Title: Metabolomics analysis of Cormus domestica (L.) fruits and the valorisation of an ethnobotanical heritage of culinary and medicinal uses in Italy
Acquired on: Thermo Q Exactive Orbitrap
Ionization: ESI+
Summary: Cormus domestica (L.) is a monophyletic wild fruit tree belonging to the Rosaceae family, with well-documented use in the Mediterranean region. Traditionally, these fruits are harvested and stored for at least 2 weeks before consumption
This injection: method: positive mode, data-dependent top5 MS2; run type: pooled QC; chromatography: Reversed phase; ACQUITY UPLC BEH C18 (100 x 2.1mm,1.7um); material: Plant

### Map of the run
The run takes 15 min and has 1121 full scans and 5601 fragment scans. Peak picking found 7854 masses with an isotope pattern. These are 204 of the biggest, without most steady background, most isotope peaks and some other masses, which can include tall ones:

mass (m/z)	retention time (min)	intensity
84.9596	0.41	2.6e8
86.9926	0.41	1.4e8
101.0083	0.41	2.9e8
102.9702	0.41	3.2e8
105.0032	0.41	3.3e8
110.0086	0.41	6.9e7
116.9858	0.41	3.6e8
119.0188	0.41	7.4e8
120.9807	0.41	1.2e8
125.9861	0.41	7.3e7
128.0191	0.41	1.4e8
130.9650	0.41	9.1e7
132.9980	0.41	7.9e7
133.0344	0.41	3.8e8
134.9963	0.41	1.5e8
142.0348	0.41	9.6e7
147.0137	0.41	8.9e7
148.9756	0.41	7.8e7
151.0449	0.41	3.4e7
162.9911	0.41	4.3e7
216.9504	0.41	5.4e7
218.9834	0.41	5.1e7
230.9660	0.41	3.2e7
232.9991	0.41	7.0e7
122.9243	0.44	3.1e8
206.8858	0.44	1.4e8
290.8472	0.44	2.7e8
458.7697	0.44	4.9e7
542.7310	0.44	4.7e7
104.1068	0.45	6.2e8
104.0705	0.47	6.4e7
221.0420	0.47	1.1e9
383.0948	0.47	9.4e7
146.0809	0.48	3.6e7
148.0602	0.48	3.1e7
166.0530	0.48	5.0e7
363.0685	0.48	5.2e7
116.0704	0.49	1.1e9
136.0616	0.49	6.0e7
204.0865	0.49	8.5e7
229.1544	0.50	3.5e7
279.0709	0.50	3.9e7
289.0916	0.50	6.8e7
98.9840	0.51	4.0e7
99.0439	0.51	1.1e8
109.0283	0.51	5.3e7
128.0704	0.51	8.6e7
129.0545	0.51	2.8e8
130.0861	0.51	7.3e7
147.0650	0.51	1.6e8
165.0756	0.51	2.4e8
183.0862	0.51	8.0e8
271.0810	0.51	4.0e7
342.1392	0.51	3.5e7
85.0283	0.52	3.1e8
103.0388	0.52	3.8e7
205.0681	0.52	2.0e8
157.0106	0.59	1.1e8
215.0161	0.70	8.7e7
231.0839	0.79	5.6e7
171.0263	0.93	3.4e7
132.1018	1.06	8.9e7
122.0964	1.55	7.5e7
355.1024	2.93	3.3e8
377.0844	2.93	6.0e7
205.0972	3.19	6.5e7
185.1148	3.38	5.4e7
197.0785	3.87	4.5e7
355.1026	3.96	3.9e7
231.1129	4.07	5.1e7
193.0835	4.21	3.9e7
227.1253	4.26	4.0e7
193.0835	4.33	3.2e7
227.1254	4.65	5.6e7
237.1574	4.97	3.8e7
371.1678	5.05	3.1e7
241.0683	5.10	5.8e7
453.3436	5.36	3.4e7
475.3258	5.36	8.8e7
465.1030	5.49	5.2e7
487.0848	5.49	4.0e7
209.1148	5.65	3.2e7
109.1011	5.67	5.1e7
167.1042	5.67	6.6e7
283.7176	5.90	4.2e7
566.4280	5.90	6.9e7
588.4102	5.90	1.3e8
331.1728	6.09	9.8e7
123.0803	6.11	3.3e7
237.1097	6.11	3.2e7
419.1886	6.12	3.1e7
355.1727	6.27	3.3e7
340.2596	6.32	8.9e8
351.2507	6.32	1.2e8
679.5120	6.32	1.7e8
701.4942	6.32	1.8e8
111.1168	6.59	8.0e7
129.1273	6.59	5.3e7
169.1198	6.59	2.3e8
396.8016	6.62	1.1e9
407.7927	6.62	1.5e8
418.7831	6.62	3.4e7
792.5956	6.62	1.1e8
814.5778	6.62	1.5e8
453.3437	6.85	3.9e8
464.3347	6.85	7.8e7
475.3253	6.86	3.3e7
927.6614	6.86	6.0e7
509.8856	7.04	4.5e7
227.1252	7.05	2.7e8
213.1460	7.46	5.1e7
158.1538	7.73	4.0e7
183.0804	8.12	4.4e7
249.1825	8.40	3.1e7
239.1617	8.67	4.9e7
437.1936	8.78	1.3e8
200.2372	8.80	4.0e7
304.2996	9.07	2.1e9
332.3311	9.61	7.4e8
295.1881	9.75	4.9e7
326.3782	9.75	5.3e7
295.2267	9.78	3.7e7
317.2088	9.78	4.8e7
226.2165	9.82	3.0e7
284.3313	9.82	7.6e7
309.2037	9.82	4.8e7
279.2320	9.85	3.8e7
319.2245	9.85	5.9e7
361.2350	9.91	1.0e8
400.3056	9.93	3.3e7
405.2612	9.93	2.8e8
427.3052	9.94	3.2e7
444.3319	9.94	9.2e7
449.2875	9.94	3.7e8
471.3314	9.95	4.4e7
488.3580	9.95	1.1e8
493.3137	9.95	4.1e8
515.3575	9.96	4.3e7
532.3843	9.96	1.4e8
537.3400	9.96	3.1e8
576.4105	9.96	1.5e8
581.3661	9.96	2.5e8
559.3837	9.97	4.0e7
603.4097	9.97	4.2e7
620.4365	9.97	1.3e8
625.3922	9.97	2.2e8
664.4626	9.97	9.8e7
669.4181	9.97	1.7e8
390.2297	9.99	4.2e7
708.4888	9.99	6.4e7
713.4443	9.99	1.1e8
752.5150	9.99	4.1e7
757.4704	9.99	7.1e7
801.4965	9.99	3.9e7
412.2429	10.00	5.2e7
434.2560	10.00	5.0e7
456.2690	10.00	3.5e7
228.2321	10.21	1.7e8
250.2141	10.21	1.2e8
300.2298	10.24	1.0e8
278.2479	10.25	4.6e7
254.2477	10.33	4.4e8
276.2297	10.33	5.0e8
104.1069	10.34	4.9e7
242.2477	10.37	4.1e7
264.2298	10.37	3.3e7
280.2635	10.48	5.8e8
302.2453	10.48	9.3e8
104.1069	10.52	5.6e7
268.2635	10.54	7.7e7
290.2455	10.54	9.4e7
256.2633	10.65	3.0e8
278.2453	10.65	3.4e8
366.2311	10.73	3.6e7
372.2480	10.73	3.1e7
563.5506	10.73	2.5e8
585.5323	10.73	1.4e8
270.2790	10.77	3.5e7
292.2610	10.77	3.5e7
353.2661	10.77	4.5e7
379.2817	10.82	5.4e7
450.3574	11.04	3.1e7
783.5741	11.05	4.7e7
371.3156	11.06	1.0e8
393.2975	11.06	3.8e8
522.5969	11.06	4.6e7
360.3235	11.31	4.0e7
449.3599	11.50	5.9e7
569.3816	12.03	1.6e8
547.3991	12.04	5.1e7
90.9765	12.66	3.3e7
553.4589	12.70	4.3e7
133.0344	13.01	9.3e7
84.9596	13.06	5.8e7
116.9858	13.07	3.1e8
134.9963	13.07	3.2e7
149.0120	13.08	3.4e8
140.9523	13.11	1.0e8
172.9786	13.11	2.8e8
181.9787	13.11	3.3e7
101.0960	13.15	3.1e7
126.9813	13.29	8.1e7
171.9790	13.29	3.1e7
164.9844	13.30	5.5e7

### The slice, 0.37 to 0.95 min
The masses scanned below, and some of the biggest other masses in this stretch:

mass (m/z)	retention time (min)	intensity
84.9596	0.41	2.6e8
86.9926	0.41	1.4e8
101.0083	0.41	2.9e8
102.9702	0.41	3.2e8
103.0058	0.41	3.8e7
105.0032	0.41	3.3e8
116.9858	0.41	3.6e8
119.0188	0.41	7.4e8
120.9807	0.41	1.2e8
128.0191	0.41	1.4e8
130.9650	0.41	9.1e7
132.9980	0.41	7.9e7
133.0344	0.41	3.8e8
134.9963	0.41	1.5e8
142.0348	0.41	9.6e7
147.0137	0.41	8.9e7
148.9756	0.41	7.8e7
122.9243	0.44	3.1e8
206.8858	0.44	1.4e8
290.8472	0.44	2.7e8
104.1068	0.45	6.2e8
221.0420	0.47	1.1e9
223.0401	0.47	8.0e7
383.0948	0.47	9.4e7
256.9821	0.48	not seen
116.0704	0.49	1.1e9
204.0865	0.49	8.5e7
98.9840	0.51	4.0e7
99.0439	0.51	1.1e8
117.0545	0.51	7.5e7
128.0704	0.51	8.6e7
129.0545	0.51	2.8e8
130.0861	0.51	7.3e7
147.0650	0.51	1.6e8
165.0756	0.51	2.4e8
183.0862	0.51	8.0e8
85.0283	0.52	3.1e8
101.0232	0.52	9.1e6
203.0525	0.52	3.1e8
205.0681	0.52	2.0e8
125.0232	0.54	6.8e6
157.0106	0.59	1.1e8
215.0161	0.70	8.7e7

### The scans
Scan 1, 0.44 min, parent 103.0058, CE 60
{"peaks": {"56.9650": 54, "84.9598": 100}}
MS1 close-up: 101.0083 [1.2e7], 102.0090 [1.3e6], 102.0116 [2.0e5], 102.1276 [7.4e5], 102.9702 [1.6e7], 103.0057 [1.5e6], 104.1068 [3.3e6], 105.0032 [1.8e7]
Likely calcium adduct ion: CaC2H7O2+. Estimated probability 0.74. The spectrum may be mixed.

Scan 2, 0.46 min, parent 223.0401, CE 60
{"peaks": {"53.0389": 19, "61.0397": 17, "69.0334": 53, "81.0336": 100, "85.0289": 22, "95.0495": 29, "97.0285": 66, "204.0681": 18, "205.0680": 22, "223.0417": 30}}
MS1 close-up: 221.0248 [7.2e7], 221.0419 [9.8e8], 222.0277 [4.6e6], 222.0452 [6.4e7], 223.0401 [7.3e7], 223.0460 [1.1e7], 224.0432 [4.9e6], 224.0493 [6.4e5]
Fragments with one fitting formula: 97.0285 C5H5O2+, 85.0289 C4H5O2+, 81.0336 C5H5O+, 69.0334 C4H5O+, 53.0389 C4H5+.

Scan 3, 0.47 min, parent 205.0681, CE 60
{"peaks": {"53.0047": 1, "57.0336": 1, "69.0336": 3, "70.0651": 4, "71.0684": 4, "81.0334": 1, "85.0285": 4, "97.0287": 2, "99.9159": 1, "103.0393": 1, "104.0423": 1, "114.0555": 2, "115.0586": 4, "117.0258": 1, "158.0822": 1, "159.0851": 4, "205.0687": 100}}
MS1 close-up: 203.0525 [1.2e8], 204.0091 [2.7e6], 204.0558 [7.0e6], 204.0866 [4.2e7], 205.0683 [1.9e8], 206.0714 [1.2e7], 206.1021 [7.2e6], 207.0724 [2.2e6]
Fragments with one fitting formula: 114.0555 C5H8NO2+, 81.0334 C5H5O+, 70.0651 C4H8N+, 69.0336 C4H5O+.

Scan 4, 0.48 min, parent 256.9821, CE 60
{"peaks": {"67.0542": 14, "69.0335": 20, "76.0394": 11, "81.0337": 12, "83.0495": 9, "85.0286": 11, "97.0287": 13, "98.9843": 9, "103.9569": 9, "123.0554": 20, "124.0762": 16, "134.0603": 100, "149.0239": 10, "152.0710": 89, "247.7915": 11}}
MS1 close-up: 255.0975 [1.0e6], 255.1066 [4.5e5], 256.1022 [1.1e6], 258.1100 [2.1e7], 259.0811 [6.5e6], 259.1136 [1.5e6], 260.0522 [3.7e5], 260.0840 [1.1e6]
Fragments with one fitting formula: 76.0394 C2H6NO2+.

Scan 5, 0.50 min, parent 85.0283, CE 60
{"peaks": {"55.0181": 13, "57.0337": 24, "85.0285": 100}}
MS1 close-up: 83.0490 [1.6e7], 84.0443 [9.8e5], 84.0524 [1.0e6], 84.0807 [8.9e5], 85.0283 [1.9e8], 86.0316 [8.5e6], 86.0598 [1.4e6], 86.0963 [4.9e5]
The ion is C4H5O2+. May be an in-source fragment. Estimated probability 1.00.
Peak assignments: 85.0285 precursor; 57.0337 C3H5O+ loss of CO; 55.0181 C3H3O+ loss of CH2O

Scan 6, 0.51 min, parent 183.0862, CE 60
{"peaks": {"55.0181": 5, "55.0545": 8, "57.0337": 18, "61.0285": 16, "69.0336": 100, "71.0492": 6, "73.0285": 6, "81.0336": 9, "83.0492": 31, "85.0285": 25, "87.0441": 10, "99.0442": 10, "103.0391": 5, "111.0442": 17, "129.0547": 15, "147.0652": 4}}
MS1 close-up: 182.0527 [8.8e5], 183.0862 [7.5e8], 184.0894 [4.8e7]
[M+H]+ of C6H14O6. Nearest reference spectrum Mannitol, C(O)(CO)C(O)C(O)C(O)CO; the fit is partial, so an isomer is as likely. Class: Organic oxygen compounds / Organooxygen compounds.
Peak assignments: 147.0652 C6H11O4+ loss of 2 H2O; 129.0547 C6H9O3+ loss of 3 H2O; 111.0442 C6H7O2+; 103.0391 C4H7O3+; 99.0442 C5H7O2+; 87.0441 C4H7O2+; 85.0285 C4H5O2+; 83.0492 C5H7O+; 81.0336 C5H5O+; 73.0285 C3H5O2+; 71.0492 C4H7O+; 69.0336 C4H5O+; 61.0285 C2H5O2+; 57.0337 C3H5O+; 55.0545 C4H7+; 55.0181 C3H3O+

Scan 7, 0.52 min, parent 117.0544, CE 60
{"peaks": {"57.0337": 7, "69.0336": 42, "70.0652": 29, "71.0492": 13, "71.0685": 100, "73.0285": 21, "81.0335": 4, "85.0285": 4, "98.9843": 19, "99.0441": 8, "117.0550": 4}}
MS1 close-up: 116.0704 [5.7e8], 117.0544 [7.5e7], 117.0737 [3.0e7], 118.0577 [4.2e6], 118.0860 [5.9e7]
Neutral losses: CH2O2 to 71.0492. Fragments with one fitting formula: 99.0441 C5H7O2+, 73.0285 C3H5O2+, 71.0492 C4H7O+, 69.0336 C4H5O+, 57.0337 C3H5O+.

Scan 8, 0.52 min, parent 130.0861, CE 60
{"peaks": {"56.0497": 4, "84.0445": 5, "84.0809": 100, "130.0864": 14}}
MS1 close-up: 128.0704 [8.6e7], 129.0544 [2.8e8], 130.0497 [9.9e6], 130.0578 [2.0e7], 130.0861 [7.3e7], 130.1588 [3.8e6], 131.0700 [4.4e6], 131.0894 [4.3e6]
[M+H]+ of C6H11NO2; best candidate, uncertain: Pipecolic acid, O=C(O)C1CCCCN1. Estimated probability 0.61.
Peak assignments: 130.0864 precursor; 84.0809 C5H10N+ loss of CH2O2; 84.0445 C4H6NO+ loss of C2H6O
Chance of each structure for C6H11NO2 [M+H]+: Pipecolic acid, O=C(O)C1CCCCN1: 0.61; something else: 0.39

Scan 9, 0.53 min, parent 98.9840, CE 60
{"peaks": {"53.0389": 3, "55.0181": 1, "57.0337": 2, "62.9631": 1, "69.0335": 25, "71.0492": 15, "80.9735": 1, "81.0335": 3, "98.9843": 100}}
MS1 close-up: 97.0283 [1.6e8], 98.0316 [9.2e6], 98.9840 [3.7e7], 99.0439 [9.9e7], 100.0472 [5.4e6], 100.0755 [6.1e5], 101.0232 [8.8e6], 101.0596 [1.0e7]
No annotation. The spectrum may be mixed.

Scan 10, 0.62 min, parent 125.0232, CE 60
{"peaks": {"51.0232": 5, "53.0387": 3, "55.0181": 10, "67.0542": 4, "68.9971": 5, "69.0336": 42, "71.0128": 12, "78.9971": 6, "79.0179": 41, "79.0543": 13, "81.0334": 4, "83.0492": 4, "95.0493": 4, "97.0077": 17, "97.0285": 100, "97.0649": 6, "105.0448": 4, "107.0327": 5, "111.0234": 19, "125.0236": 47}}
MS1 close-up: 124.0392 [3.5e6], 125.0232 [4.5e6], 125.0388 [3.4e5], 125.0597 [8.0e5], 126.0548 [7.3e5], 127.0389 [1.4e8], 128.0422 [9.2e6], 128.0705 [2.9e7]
Ion formula probably C6H5O3+. Estimated probability 0.74.
Peak assignments: 125.0236 precursor; 97.0285 C5H5O2+ loss of CO; 79.0179 C5H3O+ loss of CH2O2; 71.0128 C3H3O2+ loss of C3H2O; 69.0336 C4H5O+ loss of C2O2; 68.9971 C3HO2+ loss of C3H4O; 55.0181 C3H3O+ loss of C3H2O2; 51.0232 C4H3+ loss of C2H2O3
Chance of each structure for C6H4O3 [M+H]+: 4-oxopyran-3-carbaldehyde, O=Cc1coccc1=O: 0.13; O=C1C=CC(O)=CC1=O (in silico): 0.06; something else: 0.81

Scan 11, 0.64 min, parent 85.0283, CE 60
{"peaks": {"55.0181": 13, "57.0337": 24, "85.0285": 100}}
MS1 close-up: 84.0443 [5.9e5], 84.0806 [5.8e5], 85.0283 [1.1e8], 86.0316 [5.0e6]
Comes out with scan 6, which has this ion among its fragments, so it may be a piece formed before the scan. Without that clue: The ion is C4H5O2+. May be an in-source fragment. Estimated probability 1.00.
Peak assignments: 85.0285 precursor; 57.0337 C3H5O+ loss of CO; 55.0181 C3H3O+ loss of CH2O

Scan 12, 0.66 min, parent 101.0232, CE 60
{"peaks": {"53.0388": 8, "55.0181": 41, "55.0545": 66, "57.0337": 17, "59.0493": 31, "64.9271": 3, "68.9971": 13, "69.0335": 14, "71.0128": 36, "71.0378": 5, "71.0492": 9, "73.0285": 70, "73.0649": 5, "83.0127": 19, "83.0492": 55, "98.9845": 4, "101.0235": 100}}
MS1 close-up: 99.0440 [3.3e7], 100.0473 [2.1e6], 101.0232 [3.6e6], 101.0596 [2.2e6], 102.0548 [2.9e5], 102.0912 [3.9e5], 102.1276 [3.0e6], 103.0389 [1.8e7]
Likely formula C4H4O3 ([M+H]+, ion C4H5O3+). Estimated probability 0.89.
Peak assignments: 101.0235 precursor; 83.0127 C4H3O2+ loss of H2O; 73.0285 C3H5O2+ loss of CO; 71.0128 C3H3O2+ loss of CH2O; 68.9971 C3HO2+ loss of CH4O; 57.0337 C3H5O+ loss of CO2; 55.0181 C3H3O+ loss of CH2O2

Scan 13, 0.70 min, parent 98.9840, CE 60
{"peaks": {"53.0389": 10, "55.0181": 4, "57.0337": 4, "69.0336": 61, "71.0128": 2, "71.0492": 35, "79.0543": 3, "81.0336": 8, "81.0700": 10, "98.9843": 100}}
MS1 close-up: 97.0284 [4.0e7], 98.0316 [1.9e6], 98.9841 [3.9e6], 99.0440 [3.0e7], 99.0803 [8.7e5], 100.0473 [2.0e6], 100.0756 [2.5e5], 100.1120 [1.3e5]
Not annotated. The spectrum may be mixed.

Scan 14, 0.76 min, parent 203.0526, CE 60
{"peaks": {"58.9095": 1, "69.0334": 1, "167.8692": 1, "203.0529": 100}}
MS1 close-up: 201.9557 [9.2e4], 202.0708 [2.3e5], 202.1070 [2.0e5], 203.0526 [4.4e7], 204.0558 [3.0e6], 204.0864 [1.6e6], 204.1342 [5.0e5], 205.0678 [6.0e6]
The ion is C6H12NaO6+. A better scan would help confirm this.

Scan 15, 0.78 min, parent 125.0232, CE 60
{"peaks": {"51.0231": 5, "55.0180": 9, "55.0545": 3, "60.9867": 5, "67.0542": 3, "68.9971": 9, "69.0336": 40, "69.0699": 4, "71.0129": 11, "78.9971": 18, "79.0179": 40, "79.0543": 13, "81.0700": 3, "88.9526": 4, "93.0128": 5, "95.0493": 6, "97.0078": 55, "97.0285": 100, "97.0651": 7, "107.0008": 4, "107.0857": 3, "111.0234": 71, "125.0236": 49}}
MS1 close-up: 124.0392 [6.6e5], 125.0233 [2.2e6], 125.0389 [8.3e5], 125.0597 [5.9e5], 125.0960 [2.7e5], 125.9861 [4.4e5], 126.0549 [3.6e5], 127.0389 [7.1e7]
Ion formula probably C6H5O3+. Estimated probability 0.74.
Peak assignments: 125.0236 precursor; 97.0285 C5H5O2+ loss of CO; 79.0179 C5H3O+ loss of CH2O2; 71.0129 C3H3O2+ loss of C3H2O; 69.0336 C4H5O+ loss of C2O2; 68.9971 C3HO2+ loss of C3H4O; 55.0180 C3H3O+ loss of C3H2O2; 51.0231 C4H3+ loss of C2H2O3
Chance of each structure for C6H4O3 [M+H]+: 4-oxopyran-3-carbaldehyde, O=Cc1coccc1=O: 0.13; O=C1C=CC(O)=CC1=O (in silico): 0.06; something else: 0.81

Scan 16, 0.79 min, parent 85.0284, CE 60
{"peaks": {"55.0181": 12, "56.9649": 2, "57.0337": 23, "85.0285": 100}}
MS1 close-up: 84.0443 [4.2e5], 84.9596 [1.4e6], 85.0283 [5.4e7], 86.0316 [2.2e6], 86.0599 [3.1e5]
This mass peaks at the same time as that of scan 6, which has this ion among its fragments, so it may be a piece formed before the scan. Going by this scan only: The ion is C4H5O2+. May be an in-source fragment. Estimated probability 0.99.
Peak assignments: 85.0285 precursor; 57.0337 C3H5O+ loss of CO; 55.0181 C3H3O+ loss of CH2O

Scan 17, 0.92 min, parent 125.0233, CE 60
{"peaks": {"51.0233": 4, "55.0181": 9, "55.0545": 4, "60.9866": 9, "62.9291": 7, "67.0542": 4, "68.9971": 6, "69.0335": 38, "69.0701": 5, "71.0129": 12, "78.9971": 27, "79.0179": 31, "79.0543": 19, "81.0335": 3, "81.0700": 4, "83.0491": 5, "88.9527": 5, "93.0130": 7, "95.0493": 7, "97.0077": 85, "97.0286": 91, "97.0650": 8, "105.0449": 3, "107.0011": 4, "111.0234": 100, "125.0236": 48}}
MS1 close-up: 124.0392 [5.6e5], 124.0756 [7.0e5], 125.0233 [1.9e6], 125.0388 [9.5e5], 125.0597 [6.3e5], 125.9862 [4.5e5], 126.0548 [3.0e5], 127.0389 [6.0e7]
Ion formula probably C6H5O3+. The spectrum may be mixed.

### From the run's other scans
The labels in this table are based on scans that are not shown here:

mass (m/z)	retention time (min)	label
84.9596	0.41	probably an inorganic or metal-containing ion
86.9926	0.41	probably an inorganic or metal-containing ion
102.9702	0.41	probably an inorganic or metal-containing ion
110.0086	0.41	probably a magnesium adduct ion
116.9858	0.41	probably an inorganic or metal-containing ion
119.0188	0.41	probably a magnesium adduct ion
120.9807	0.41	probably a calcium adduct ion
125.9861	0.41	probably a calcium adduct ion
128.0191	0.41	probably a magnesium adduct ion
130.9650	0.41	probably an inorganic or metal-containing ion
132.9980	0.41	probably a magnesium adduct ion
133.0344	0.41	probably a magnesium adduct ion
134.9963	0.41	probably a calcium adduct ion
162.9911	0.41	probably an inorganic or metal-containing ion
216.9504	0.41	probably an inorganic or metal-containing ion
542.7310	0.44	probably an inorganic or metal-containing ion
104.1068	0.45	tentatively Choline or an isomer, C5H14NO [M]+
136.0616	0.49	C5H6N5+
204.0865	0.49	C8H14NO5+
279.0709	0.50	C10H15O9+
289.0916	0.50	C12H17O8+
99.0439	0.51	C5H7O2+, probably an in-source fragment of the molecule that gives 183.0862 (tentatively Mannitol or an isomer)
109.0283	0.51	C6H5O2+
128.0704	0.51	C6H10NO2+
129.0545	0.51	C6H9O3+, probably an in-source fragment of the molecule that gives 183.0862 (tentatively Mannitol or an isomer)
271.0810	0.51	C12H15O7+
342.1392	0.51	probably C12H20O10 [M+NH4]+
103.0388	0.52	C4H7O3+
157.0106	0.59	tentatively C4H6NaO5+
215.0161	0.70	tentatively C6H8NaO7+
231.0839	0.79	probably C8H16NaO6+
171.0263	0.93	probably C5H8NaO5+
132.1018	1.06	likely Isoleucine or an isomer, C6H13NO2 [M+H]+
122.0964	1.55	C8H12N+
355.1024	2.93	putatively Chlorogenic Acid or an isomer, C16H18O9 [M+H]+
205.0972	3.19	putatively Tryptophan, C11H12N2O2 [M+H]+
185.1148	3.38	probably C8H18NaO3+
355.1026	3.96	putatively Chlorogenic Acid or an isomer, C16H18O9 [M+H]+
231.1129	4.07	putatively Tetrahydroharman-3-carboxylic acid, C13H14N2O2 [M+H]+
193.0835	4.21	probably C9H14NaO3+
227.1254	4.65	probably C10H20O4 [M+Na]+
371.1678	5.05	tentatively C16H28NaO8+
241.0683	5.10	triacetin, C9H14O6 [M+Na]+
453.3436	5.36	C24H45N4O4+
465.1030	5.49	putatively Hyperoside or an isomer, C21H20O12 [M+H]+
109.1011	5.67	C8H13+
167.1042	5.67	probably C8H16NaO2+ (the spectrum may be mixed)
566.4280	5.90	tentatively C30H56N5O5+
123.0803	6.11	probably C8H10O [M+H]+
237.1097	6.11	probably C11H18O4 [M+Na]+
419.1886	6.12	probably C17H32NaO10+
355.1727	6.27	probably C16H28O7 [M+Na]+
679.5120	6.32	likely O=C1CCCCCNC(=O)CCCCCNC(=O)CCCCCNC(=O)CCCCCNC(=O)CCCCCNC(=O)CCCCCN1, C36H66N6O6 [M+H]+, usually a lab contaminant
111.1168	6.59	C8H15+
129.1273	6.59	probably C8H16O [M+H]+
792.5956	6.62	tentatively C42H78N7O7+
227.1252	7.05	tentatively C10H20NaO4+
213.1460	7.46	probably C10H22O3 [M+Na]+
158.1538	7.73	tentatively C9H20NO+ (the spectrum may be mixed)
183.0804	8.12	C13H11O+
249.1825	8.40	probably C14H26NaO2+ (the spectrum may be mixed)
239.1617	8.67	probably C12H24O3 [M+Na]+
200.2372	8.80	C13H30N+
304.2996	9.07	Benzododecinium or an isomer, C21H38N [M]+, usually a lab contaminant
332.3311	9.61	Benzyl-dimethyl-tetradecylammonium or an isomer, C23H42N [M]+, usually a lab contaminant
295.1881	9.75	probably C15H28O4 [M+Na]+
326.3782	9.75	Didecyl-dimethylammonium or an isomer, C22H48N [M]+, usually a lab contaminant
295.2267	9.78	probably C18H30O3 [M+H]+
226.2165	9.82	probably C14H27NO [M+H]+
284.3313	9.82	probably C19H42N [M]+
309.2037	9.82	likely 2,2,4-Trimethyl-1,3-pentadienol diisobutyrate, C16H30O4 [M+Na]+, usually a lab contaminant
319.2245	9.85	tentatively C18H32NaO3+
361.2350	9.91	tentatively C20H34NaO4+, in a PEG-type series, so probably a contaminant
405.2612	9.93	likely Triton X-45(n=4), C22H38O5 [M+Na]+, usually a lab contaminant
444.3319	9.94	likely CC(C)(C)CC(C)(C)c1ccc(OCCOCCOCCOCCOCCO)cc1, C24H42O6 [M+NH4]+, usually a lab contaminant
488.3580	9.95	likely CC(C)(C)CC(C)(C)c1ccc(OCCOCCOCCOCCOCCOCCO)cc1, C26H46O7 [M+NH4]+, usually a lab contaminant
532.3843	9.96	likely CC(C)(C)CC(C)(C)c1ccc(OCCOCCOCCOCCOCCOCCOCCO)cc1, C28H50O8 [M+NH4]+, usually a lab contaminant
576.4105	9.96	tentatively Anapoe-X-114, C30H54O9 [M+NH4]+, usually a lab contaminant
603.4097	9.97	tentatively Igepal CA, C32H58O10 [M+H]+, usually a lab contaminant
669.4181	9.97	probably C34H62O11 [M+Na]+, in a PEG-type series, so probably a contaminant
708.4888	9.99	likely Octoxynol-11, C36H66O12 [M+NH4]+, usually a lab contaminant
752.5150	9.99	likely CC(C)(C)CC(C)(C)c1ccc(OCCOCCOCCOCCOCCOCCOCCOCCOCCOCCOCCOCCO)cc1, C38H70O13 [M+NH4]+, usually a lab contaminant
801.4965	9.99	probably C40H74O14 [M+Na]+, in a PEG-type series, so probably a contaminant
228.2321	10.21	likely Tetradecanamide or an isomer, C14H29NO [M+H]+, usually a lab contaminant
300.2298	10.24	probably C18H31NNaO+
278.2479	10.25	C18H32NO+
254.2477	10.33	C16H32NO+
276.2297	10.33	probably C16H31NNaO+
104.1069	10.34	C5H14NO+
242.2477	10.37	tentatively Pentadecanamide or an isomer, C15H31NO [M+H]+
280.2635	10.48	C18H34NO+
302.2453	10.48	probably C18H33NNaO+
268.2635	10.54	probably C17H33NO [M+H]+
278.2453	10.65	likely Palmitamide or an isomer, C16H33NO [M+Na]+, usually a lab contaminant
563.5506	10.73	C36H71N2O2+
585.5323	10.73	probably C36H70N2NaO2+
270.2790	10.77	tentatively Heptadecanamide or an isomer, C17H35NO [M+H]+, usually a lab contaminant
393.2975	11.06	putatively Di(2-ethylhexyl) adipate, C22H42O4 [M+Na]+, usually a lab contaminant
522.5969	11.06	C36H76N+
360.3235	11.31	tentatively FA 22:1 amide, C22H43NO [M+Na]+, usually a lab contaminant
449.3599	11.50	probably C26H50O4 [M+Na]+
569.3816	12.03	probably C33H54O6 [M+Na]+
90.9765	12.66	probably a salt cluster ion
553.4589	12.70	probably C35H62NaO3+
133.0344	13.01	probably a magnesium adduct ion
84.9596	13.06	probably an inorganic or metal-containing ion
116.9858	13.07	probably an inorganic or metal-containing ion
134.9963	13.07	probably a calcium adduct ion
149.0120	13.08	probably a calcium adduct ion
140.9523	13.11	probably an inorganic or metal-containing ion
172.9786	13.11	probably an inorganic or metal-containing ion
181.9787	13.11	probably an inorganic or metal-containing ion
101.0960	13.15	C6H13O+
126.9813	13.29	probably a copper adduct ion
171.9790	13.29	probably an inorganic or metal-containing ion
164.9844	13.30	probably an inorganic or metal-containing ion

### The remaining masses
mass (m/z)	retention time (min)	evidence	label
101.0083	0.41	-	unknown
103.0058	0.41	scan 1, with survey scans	probably an isotope peak of 101.0083
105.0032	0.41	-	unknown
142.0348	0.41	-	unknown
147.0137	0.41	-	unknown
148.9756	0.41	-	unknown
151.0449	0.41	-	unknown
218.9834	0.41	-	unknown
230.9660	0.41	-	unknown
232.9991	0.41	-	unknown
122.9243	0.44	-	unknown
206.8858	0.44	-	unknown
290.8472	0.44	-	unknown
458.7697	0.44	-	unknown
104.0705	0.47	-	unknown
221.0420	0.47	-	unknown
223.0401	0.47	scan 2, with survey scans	probably an isotope peak of 221.0420
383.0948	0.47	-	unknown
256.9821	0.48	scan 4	unknown
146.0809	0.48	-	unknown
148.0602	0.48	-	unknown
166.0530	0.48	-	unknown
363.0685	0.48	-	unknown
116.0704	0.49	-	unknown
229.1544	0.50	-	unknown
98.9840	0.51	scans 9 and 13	unknown
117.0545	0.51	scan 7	unknown
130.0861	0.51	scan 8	tentatively Pipecolic acid, C6H11NO2 [M+H]+
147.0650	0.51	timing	probably [M+H-2H2O]+ of the molecule that gives 183.0862 (tentatively Mannitol or an isomer)
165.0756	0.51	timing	probably [M+H-H2O]+ of the molecule that gives 183.0862 (tentatively Mannitol or an isomer)
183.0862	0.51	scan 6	tentatively Mannitol or an isomer, C6H14O6 [M+H]+
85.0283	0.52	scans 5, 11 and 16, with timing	C4H5O2+, probably an in-source fragment of the molecule that gives 183.0862 (tentatively Mannitol or an isomer)
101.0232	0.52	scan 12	probably C4H4O3 [M+H]+
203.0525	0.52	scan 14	probably C6H12NaO6+
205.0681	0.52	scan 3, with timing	probably [M+Na]+ of the molecule that gives 183.0862 (tentatively Mannitol or an isomer)
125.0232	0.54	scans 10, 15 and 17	tentatively C6H5O3+
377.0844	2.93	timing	probably [M+Na]+ of the molecule that gives 355.1024 (putatively Chlorogenic Acid or an isomer)
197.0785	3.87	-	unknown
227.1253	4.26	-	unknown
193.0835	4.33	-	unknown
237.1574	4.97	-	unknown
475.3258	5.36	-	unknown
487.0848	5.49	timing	probably [M+Na]+ of the molecule that gives 465.1030 (putatively Hyperoside or an isomer)
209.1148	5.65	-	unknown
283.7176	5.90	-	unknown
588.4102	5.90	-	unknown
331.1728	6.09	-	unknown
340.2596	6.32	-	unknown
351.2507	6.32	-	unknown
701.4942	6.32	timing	probably [M+Na]+ of the molecule that gives 679.5120 (C36H66N6O6), usually a lab contaminant
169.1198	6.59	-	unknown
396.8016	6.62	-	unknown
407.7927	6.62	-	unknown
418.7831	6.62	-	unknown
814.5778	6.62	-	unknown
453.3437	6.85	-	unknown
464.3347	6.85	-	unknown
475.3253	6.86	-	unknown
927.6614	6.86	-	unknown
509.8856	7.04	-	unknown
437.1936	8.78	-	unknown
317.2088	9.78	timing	probably [M+Na]+ of the molecule that gives 295.2267 (C18H30O3)
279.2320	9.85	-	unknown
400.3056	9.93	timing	probably [M+NH4]+ of the molecule that gives 405.2612 (likely Triton X-45(n=4)), usually a lab contaminant
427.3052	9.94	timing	probably [M+H]+ of the molecule that gives 444.3319 (likely CC(C)(C)CC(C)(C)c1ccc(OCCOCCOCCOCCOCCO)cc1), usually a lab contaminant
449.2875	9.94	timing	probably [M+Na]+ of the molecule that gives 444.3319 (likely CC(C)(C)CC(C)(C)c1ccc(OCCOCCOCCOCCOCCO)cc1), usually a lab contaminant
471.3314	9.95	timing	probably [M+H]+ of the molecule that gives 488.3580 (C26H46O7), usually a lab contaminant
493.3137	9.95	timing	probably [M+Na]+ of the molecule that gives 488.3580 (C26H46O7), usually a lab contaminant
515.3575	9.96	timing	probably [M+H]+ of the molecule that gives 532.3843 (C28H50O8), usually a lab contaminant
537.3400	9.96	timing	probably [M+Na]+ of the molecule that gives 532.3843 (C28H50O8), usually a lab contaminant
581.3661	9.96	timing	probably [M+Na]+ of the molecule that gives 576.4105 (tentatively Anapoe-X-114), usually a lab contaminant
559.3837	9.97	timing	probably [M+H]+ of the molecule that gives 576.4105 (tentatively Anapoe-X-114), usually a lab contaminant
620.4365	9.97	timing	probably [M+NH4]+ of the molecule that gives 603.4097 (tentatively Igepal CA), usually a lab contaminant
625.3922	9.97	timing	probably [M+Na]+ of the molecule that gives 603.4097 (tentatively Igepal CA), usually a lab contaminant
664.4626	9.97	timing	probably [M+NH4]+ of the molecule that gives 669.4181 (C34H62O11), in a PEG-type series, so probably a contaminant
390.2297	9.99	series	probably an ethoxylated polymer, one of a series 44.026 Da apart in neutral mass
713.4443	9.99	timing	probably [M+Na]+ of the molecule that gives 708.4888 (likely Octoxynol-11), usually a lab contaminant
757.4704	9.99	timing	probably [M+Na]+ of the molecule that gives 752.5150 (C38H70O13), usually a lab contaminant
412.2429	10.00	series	probably an ethoxylated polymer, one of a series 44.026 Da apart in neutral mass
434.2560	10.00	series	probably an ethoxylated polymer, one of a series 44.026 Da apart in neutral mass
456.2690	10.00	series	probably an ethoxylated polymer, one of a series 44.026 Da apart in neutral mass
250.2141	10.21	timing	probably [M+Na]+ of the molecule that gives 228.2321 (likely Tetradecanamide or an isomer), usually a lab contaminant
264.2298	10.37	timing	probably [M+Na]+ of the molecule that gives 242.2477 (tentatively Pentadecanamide or an isomer)
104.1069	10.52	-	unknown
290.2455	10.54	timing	probably [M+Na]+ of the molecule that gives 268.2635 (C17H33NO)
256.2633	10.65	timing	probably [M+H]+ of the molecule that gives 278.2453 (likely Palmitamide or an isomer), usually a lab contaminant
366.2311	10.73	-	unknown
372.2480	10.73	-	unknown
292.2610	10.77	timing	probably [M+Na]+ of the molecule that gives 270.2790 (tentatively Heptadecanamide or an isomer), usually a lab contaminant
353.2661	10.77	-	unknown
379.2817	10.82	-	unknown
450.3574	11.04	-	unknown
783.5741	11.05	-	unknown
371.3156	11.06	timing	probably [M+H]+ of the molecule that gives 393.2975 (putatively Di(2-ethylhexyl) adipate), usually a lab contaminant
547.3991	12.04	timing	probably [M+H]+ of the molecule that gives 569.3816 (C33H54O6)

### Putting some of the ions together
- At 0.51 min, 7 masses probably come from one molecule, tentatively Mannitol or an isomer (C6H14O6): 183.0862 [M+H]+, 205.0681 [M+Na]+, 165.0756 [M+H-H2O]+, 147.0650 [M+H-2H2O]+, 85.0283 fragment, 99.0439 fragment and 129.0545 fragment.
- At 2.93 min, 2 masses probably come from one molecule, putatively Chlorogenic Acid or an isomer (C16H18O9): 355.1024 [M+H]+ and 377.0844 [M+Na]+.
- At 5.49 min, 2 masses probably come from one molecule, putatively Hyperoside or an isomer (C21H20O12): 465.1030 [M+H]+ and 487.0848 [M+Na]+.
- At 6.32 min, 2 masses probably come from one molecule, likely O=C1CCCCCNC(=O)CCCCCNC(=O)CCCCCNC(=O)CCCCCNC(=O)CCCCCNC(=O)CCCCCN1 (C36H66N6O6), usually a lab contaminant: 679.5120 [M+H]+ and 701.4942 [M+Na]+.
- At 9.78 min, 2 masses probably come from one molecule, C18H30O3: 295.2267 [M+H]+ and 317.2088 [M+Na]+.
- At 9.93 min, 2 masses probably come from one molecule, likely Triton X-45(n=4) (C22H38O5), usually a lab contaminant: 405.2612 [M+Na]+ and 400.3056 [M+NH4]+.
- At 9.94 min, 3 masses probably come from one molecule, likely CC(C)(C)CC(C)(C)c1ccc(OCCOCCOCCOCCOCCO)cc1 (C24H42O6), usually a lab contaminant: 444.3319 [M+NH4]+, 427.3052 [M+H]+ and 449.2875 [M+Na]+.
- At 9.95 min, 3 masses probably come from one molecule, likely CC(C)(C)CC(C)(C)c1ccc(OCCOCCOCCOCCOCCOCCO)cc1 (C26H46O7), usually a lab contaminant: 488.3580 [M+NH4]+, 471.3314 [M+H]+ and 493.3137 [M+Na]+.
- At 9.96 min, 3 masses probably come from one molecule, likely CC(C)(C)CC(C)(C)c1ccc(OCCOCCOCCOCCOCCOCCOCCO)cc1 (C28H50O8), usually a lab contaminant: 532.3843 [M+NH4]+, 515.3575 [M+H]+ and 537.3400 [M+Na]+.
- At 9.96 min, 3 masses probably come from one molecule, tentatively Anapoe-X-114 (C30H54O9), usually a lab contaminant: 576.4105 [M+NH4]+, 559.3837 [M+H]+ and 581.3661 [M+Na]+.
- At 9.97 min, 3 masses probably come from one molecule, tentatively Igepal CA (C32H58O10), usually a lab contaminant: 603.4097 [M+H]+, 625.3922 [M+Na]+ and 620.4365 [M+NH4]+.
- At 9.97 min, 2 masses probably come from one molecule, C34H62O11, in a PEG-type series, so probably a contaminant: 669.4181 [M+Na]+ and 664.4626 [M+NH4]+.
- At 9.99 min, 2 masses probably come from one molecule, likely Octoxynol-11 (C36H66O12), usually a lab contaminant: 708.4888 [M+NH4]+ and 713.4443 [M+Na]+.
- At 9.99 min, 2 masses probably come from one molecule, likely CC(C)(C)CC(C)(C)c1ccc(OCCOCCOCCOCCOCCOCCOCCOCCOCCOCCOCCOCCO)cc1 (C38H70O13), usually a lab contaminant: 752.5150 [M+NH4]+ and 757.4704 [M+Na]+.
- At 10.21 min, 2 masses probably come from one molecule, likely Tetradecanamide or an isomer (C14H29NO), usually a lab contaminant: 228.2321 [M+H]+ and 250.2141 [M+Na]+.
- At 10.37 min, 2 masses probably come from one molecule, tentatively Pentadecanamide or an isomer (C15H31NO): 242.2477 [M+H]+ and 264.2298 [M+Na]+.
- At 10.54 min, 2 masses probably come from one molecule, C17H33NO: 268.2635 [M+H]+ and 290.2455 [M+Na]+.
- At 10.65 min, 2 masses probably come from one molecule, likely Palmitamide or an isomer (C16H33NO), usually a lab contaminant: 278.2453 [M+Na]+ and 256.2633 [M+H]+.
- At 10.77 min, 2 masses probably come from one molecule, tentatively Heptadecanamide or an isomer (C17H35NO), usually a lab contaminant: 270.2790 [M+H]+ and 292.2610 [M+Na]+.
- At 11.06 min, 2 masses probably come from one molecule, putatively Di(2-ethylhexyl) adipate (C22H42O4), usually a lab contaminant: 393.2975 [M+Na]+ and 371.3156 [M+H]+.
- At 12.03 min, 2 masses probably come from one molecule, C33H54O6: 569.3816 [M+Na]+ and 547.3991 [M+H]+.